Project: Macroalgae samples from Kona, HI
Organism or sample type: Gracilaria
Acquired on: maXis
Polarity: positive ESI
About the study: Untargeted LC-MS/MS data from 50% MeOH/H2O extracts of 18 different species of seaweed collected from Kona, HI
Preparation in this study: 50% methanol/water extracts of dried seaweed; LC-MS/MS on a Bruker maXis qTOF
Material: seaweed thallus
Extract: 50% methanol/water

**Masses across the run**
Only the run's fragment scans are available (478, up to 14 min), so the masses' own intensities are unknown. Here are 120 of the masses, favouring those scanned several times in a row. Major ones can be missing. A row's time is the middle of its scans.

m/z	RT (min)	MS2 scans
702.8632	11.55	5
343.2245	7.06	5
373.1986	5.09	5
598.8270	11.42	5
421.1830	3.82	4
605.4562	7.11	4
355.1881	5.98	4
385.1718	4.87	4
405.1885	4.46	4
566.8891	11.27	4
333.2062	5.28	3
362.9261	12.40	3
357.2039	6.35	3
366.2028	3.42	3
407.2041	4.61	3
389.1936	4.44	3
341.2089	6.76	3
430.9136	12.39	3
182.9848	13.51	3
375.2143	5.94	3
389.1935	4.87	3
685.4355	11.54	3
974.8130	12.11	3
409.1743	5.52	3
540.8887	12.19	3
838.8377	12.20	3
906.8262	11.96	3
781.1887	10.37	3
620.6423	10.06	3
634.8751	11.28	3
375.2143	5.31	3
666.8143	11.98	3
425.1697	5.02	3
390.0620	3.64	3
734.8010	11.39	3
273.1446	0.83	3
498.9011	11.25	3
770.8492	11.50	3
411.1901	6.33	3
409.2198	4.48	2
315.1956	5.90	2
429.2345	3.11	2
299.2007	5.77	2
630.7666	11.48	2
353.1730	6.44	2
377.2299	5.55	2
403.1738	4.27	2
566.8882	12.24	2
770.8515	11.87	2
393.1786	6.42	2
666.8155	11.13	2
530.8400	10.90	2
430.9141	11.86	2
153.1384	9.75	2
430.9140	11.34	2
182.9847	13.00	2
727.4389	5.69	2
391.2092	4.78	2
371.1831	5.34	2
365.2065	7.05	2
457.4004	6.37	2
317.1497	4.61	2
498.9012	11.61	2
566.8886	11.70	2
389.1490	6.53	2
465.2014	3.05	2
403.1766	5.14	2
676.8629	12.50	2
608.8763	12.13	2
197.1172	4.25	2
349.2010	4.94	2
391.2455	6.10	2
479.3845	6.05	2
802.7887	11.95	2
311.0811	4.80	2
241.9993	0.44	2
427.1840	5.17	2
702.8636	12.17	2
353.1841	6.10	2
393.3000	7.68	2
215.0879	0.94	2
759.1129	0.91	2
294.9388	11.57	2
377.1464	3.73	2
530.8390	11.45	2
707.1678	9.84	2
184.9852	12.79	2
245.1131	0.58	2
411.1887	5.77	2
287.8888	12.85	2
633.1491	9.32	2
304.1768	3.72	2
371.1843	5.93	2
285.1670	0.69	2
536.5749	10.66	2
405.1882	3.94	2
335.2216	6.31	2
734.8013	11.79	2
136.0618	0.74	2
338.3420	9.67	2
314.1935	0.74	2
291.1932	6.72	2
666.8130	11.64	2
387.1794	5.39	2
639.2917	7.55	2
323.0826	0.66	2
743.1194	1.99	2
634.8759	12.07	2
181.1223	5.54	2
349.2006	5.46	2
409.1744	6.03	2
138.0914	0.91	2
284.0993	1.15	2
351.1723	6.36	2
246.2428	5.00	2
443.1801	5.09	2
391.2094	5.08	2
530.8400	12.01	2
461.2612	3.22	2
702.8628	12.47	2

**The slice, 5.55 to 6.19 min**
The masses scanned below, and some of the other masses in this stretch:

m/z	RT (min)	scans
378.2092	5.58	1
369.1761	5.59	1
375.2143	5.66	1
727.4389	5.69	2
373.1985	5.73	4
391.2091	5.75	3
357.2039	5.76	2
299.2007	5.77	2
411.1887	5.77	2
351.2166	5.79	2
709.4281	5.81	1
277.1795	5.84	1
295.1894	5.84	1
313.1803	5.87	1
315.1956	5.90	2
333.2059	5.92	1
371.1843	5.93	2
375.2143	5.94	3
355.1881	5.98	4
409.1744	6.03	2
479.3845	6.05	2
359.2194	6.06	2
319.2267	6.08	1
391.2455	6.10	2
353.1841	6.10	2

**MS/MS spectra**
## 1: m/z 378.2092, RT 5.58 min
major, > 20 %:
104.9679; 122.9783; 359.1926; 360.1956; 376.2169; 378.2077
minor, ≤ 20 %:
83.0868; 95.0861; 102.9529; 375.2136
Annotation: Fragments with one fitting formula: 95.0861 C7H11+.

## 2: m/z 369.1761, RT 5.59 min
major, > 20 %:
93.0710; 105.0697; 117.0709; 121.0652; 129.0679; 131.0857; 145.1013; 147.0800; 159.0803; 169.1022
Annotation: Fragments with one fitting formula: 145.1013 C11H13+, 131.0857 C10H11+, 121.0652 C8H9O+, 105.0697 C8H9+.

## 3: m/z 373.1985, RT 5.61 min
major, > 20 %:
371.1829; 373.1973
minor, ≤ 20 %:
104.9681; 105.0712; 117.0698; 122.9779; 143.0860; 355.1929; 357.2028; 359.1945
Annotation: The ion is C20H30NaO5+.

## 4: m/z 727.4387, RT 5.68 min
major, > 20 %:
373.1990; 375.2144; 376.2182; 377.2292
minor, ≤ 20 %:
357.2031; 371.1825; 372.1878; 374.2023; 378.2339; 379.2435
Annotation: Tentative composition C40H64NaO10+.

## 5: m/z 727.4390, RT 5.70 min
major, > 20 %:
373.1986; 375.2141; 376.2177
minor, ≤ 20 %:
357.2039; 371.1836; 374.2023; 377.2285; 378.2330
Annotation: Fragments: 377.2285 C29H29+, 375.2141 C20H32NaO5+, 373.1986 C20H30NaO5+. Tentative composition C40H64NaO10+.

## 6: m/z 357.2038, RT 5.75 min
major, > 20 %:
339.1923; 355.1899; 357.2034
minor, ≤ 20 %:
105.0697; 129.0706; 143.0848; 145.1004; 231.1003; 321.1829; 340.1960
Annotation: C20H30NaO4+; most likely C20H30O4 as [M+Na]+. No structure assigned.

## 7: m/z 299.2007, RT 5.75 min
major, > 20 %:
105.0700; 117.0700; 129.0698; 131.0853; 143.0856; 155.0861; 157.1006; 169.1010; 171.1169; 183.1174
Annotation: The ion is C20H27O2+.

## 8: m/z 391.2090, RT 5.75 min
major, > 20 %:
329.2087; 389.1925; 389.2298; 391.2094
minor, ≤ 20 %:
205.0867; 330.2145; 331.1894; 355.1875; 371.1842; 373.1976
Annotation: Peaks explained: 373.1976 C20H30NaO5+, 329.2087 C19H30NaO3+, 205.0867 C12H13O3+. C20H32NaO6+; most likely C20H32O6 as [M+Na]+. No structure assigned.

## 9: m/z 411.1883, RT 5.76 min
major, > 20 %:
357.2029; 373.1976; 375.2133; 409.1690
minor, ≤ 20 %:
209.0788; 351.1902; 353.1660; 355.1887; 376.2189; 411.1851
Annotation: Fragments: 375.2133 C20H32NaO5+, 209.0788 C9H14NaO4+. C20H33ClNaO5+; most likely C20H33ClO5 as [M+Na]+. No structure assigned.

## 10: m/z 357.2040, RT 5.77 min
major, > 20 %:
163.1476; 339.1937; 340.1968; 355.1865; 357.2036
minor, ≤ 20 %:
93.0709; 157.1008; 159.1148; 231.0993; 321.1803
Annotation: C20H30NaO4+; most likely C20H30O4 as [M+Na]+. No structure assigned.

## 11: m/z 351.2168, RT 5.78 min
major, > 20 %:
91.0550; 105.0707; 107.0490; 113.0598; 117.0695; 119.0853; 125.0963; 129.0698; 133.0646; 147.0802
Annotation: Peaks explained: 129.0698 C10H9+, 105.0707 C8H9+. C20H31O5+; most likely C20H30O5 as [M+H]+. No structure assigned.

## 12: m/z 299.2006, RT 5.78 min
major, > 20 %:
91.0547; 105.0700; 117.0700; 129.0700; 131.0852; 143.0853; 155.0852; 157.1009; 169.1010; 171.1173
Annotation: Peaks explained: 169.1010 C13H13+, 143.0853 C11H11+, 131.0852 C10H11+, 129.0700 C10H9+. The ion is C20H27O2+.

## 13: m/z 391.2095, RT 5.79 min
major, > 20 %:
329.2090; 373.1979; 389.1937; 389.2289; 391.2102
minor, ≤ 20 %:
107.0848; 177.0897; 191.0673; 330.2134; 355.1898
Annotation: Assigned product ions: 373.1979 C20H30NaO5+, 329.2090 C19H30NaO3+, 191.0673 C9H12NaO3+, 177.0897 C9H14NaO2+, 107.0848 C8H11+. C20H32NaO6+; most likely C20H32O6 as [M+Na]+. No structure assigned.

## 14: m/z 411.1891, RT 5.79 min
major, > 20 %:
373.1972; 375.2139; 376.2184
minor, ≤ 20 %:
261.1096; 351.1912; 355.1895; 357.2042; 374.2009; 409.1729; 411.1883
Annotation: Peaks explained: 375.2139 C20H32NaO5+, 261.1096 C13H18NaO4+. Tentative composition C20H33ClNaO5+.

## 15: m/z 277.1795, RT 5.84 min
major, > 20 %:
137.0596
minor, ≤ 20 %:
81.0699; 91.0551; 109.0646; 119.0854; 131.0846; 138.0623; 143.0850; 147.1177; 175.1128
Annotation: Fragments: 137.0596 C8H9O2+, 119.0854 C9H11+, 109.0646 C7H9O+. The ion is C17H25O3+.

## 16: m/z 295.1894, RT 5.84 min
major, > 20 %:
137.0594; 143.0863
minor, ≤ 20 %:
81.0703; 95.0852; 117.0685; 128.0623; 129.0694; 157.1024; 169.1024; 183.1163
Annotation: Tentative composition C17H27O4+. This ion alone may not settle the call.

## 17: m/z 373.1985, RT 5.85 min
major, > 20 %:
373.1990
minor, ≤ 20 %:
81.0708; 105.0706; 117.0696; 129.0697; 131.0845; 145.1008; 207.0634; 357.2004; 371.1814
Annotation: Appears at about the same time as scan 11, and together they fit one molecule, C20H30O5, as [M+H]+ there and [M+Na]+ here. The ion is then C20H30NaO5+.

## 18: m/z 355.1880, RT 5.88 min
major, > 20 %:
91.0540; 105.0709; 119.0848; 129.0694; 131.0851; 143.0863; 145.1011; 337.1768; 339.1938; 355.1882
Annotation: Assigned ions: 337.1768 C20H26NaO3+, 131.0851 C10H11+. C20H28NaO4+; most likely C20H28O4 as [M+Na]+. No structure assigned.

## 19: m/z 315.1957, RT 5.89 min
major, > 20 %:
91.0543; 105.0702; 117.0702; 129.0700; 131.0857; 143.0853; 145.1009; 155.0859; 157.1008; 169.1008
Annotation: The ion is C20H27O3+.

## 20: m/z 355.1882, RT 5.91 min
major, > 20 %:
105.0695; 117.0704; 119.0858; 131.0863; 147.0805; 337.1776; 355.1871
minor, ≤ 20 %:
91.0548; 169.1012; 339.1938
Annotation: Assigned ions: 337.1776 C20H26NaO3+, 131.0863 C10H11+, 117.0704 C9H9+. C20H28NaO4+; most likely C20H28O4 as [M+Na]+. No structure assigned.

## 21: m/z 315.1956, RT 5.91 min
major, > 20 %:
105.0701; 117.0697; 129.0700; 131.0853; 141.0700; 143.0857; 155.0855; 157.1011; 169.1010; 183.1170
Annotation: The ion is C20H27O3+.

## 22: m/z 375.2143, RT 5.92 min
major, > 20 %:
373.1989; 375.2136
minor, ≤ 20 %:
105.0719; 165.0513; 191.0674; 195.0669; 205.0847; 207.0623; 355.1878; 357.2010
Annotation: Peaks explained: 207.0623 C9H12NaO4+, 205.0847 C10H14NaO3+, 191.0674 C9H12NaO3+. The ion is C20H32NaO5+.

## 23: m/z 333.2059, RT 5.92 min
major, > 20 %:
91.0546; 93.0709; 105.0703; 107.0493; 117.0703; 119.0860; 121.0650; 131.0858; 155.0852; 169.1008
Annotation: Elutes with scan 18, and together they fit one molecule, C20H28O4, as [M+Na]+ there and [M+H]+ here. So this ion is probably C20H29O4+.

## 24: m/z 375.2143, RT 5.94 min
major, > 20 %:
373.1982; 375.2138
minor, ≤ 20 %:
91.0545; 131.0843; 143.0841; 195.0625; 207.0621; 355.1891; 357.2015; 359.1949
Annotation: The ion is C20H32NaO5+.

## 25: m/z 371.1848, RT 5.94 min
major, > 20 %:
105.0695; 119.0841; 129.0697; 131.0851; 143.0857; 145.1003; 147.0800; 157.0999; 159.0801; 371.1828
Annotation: Fragments with one fitting formula: 143.0857 C11H11+, 131.0851 C10H11+, 129.0697 C10H9+, 105.0695 C8H9+.

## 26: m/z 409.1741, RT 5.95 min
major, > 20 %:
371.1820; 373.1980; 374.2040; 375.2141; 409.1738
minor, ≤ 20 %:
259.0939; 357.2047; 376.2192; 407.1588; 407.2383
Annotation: Precursor loses HCl to 373.1980.

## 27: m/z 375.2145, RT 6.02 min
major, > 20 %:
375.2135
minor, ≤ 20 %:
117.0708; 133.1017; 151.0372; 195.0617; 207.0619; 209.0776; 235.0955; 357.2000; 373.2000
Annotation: Fragment formulas: 151.0372 C6H8NaO3+, 133.1017 C10H13+, 117.0708 C9H9+. The ion is C20H32NaO5+.

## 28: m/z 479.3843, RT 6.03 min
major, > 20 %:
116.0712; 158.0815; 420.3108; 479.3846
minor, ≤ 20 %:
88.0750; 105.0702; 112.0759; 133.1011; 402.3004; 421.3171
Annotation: Tentative composition C28H51N2O4+.

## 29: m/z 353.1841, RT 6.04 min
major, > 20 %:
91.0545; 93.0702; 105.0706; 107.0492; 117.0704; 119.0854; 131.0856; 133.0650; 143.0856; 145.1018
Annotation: Fragments with one fitting formula: 143.0856 C11H11+, 131.0856 C10H11+, 117.0704 C9H9+, 105.0706 C8H9+, 91.0545 C7H7+.

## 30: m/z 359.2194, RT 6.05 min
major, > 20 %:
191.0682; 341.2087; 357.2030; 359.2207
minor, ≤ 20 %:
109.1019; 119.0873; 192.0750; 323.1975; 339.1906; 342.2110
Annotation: Fragments: 341.2087 C20H30NaO3+, 191.0682 C9H12NaO3+, 109.1019 C8H13+. C20H32NaO4+; most likely C20H32O4 as [M+Na]+. No structure assigned.
Possible structures for C20H32O4 [M+Na]+ (probability): Prostaglandin F2-alpha 1,15-lactone, CCCCCC1C=CC2C(O)CC(O)C2CC=CCCCC(=O)O1: 13%; 11-deoxy Prostaglandin E2, CCCCCC(O)C=CC1CCC(=O)C1CC=CCCCC(=O)O: 6%; CC(C)=CCCC(=CCCC(C)=CCCC(=CCO)CO)C(=O)O: 6%; other: 75%

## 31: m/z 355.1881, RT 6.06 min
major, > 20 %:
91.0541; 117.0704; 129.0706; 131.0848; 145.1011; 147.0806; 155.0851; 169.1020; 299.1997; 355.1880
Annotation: Peaks explained: 131.0848 C10H11+, 129.0706 C10H9+. C20H28NaO4+; most likely C20H28O4 as [M+Na]+. No structure assigned.

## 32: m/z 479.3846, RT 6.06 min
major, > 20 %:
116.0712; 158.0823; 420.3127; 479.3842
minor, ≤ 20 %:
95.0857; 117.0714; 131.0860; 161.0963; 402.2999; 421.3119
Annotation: Tentative composition C28H51N2O4+. This scan alone may not settle the call.

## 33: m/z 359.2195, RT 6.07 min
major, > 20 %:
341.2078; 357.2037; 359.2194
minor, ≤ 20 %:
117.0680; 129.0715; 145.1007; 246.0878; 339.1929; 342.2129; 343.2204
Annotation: C20H32NaO4+; most likely C20H32O4 as [M+Na]+. No structure assigned.

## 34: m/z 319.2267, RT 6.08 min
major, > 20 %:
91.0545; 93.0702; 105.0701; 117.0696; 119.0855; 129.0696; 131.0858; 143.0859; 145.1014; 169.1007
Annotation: Peaks explained: 145.1014 C11H13+, 131.0858 C10H11+, 117.0696 C9H9+. The ion is C20H31O3+.
Possible structures for C20H32O4 [M+H-H2O]+ (probability): CCCCCC(=O)CC1C(O)CC2CC(=CCCCC(=O)O)CC21: 7%; Prostaglandin F2-alpha 1,15-lactone, CCCCCC1C=CC2C(O)CC(O)C2CC=CCCCC(=O)O1: 4%; other: 89%

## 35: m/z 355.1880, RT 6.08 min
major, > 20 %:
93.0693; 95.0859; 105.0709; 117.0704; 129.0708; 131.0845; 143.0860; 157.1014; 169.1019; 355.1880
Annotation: C20H28NaO4+; most likely C20H28O4 as [M+Na]+. No structure assigned.

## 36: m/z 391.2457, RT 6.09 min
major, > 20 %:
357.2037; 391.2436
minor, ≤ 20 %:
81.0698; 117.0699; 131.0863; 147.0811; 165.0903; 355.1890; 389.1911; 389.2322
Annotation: Fragments with one fitting formula: 131.0863 C10H11+, 117.0699 C9H9+, 81.0698 C6H9+.

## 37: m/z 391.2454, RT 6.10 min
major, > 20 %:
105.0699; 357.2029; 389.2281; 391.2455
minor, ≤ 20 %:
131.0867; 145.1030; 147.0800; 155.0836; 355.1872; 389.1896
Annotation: Tentative composition C21H36NaO5+.
Possible structures for C21H36O5 [M+Na]+ (probability): Beta-Cortol, CC12CCC(O)CC1CCC1C2C(O)CC2(C)C1CCC2(O)C(O)CO: 7%; COCOC1CC(C)=CCC2(C)CCC(OC(C)=O)C2C(O)CC(C)C1: 3%; other: 90%

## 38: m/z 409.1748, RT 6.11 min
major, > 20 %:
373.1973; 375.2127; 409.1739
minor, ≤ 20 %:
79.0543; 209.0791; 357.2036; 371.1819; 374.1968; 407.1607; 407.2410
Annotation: Fragments with one fitting formula: 79.0543 C6H7+.

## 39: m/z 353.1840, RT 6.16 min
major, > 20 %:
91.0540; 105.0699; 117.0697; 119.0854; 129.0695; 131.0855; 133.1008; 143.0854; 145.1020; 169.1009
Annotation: Fragments with one fitting formula: 131.0855 C10H11+, 129.0695 C10H9+, 119.0854 C9H11+, 117.0697 C9H9+, 105.0699 C8H9+.

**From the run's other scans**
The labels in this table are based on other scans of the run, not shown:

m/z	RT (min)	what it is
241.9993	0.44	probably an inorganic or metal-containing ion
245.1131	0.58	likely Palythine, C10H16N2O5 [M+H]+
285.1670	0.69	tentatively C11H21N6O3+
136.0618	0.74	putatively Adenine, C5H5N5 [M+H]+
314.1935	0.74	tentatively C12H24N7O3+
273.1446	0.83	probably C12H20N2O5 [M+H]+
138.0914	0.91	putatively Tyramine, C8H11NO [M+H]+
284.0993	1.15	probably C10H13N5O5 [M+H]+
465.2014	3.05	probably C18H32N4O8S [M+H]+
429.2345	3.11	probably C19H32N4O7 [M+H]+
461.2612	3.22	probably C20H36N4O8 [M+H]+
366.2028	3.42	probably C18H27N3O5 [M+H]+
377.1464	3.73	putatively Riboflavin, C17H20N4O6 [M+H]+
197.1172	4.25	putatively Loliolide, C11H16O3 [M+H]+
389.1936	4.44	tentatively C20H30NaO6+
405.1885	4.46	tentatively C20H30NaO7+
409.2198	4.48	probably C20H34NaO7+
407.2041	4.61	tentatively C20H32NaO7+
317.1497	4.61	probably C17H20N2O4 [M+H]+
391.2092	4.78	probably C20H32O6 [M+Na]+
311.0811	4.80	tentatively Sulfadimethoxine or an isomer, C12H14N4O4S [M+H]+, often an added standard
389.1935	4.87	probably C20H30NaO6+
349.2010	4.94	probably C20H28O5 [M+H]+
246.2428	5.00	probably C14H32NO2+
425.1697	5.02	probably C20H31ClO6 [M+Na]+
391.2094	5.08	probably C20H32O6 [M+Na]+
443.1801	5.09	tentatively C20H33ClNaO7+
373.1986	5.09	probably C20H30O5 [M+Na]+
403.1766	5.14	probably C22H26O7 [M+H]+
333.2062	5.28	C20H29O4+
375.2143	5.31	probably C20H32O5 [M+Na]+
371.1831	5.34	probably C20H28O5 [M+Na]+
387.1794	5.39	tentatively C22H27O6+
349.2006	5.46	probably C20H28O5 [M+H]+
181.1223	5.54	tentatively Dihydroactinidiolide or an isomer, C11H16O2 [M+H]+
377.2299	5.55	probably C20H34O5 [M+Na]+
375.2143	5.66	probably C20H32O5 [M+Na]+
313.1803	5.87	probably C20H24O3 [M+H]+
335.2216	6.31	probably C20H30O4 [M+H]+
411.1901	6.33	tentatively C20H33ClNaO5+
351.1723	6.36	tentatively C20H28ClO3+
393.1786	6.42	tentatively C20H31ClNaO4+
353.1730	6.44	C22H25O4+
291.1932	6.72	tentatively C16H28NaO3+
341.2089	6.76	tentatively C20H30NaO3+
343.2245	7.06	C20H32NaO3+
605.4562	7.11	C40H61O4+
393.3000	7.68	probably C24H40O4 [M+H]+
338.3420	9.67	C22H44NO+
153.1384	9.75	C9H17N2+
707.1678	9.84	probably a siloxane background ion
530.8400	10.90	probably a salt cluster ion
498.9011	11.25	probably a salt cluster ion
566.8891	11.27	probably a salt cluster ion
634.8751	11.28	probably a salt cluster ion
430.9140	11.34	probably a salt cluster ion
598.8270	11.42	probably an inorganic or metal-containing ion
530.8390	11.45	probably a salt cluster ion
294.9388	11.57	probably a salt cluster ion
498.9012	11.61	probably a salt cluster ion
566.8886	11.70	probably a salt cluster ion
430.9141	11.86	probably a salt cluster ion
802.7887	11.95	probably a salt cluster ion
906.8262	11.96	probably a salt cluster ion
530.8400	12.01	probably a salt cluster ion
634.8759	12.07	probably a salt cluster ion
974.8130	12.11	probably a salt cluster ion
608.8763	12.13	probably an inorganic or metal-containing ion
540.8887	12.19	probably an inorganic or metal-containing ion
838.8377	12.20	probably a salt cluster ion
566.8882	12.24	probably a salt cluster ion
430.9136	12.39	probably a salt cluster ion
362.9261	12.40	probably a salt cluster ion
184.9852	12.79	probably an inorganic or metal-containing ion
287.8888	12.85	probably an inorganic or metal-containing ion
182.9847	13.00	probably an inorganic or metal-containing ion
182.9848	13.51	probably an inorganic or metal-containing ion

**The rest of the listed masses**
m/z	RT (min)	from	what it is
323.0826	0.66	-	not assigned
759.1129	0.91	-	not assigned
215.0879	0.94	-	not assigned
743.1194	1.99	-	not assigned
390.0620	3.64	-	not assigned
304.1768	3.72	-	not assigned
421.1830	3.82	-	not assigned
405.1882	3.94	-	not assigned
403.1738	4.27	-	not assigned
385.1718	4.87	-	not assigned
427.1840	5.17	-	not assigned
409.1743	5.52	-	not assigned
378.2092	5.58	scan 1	not assigned
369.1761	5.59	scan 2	not assigned
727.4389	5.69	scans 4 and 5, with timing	probably [2M+Na]+ of the molecule that gives 375.2143 (C20H32O5)
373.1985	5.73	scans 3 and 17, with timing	probably [M+Na]+ of the molecule that gives 351.2166 (C20H30O5)
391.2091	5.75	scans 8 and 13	probably C20H32O6 [M+Na]+
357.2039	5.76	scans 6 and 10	probably C20H30O4 [M+Na]+
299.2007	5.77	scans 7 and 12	C20H27O2+
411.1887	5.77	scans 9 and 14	probably C20H33ClO5 [M+Na]+
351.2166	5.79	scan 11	probably C20H30O5 [M+H]+
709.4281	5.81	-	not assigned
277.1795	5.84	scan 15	C17H25O3+
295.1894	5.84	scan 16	tentatively C17H27O4+
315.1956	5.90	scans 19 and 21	C20H27O3+
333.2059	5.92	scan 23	probably C20H28O4 [M+H]+
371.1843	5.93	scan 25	not assigned
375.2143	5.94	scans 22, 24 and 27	probably C20H32NaO5+
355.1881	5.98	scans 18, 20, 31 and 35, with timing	probably [M+Na]+ of the molecule that gives 333.2059 (C20H28O4)
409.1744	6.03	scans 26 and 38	not assigned
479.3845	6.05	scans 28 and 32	tentatively C28H51N2O4+
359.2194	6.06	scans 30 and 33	probably C20H32O4 [M+Na]+
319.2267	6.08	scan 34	C20H31O3+
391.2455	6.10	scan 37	tentatively C21H36NaO5+
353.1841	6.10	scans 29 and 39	not assigned
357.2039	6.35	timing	probably [M+Na]+ of the molecule that gives 335.2216 (C20H30O4)
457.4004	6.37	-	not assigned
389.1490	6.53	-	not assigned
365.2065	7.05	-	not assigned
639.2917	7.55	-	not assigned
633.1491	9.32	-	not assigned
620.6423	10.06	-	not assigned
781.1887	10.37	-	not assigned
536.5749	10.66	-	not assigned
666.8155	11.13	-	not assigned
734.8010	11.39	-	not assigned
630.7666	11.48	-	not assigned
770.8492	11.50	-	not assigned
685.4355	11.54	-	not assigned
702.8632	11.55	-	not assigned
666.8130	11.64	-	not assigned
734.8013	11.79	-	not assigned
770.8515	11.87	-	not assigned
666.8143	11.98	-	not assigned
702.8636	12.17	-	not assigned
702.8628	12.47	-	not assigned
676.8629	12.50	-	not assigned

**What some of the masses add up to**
- At 5.66 min, 2 masses probably come from one molecule, C20H32O5: 375.2143 [M+Na]+ and 727.4389 [2M+Na]+.
- At 5.79 min, 2 masses probably come from one molecule, C20H30O5: 351.2166 [M+H]+ and 373.1985 [M+Na]+.
- At 5.92 min, 2 masses probably come from one molecule, C20H28O4: 333.2059 [M+H]+ and 355.1881 [M+Na]+.
- At 6.31 min, 2 masses probably come from one molecule, C20H30O4: 335.2216 [M+H]+ and 357.2039 [M+Na]+.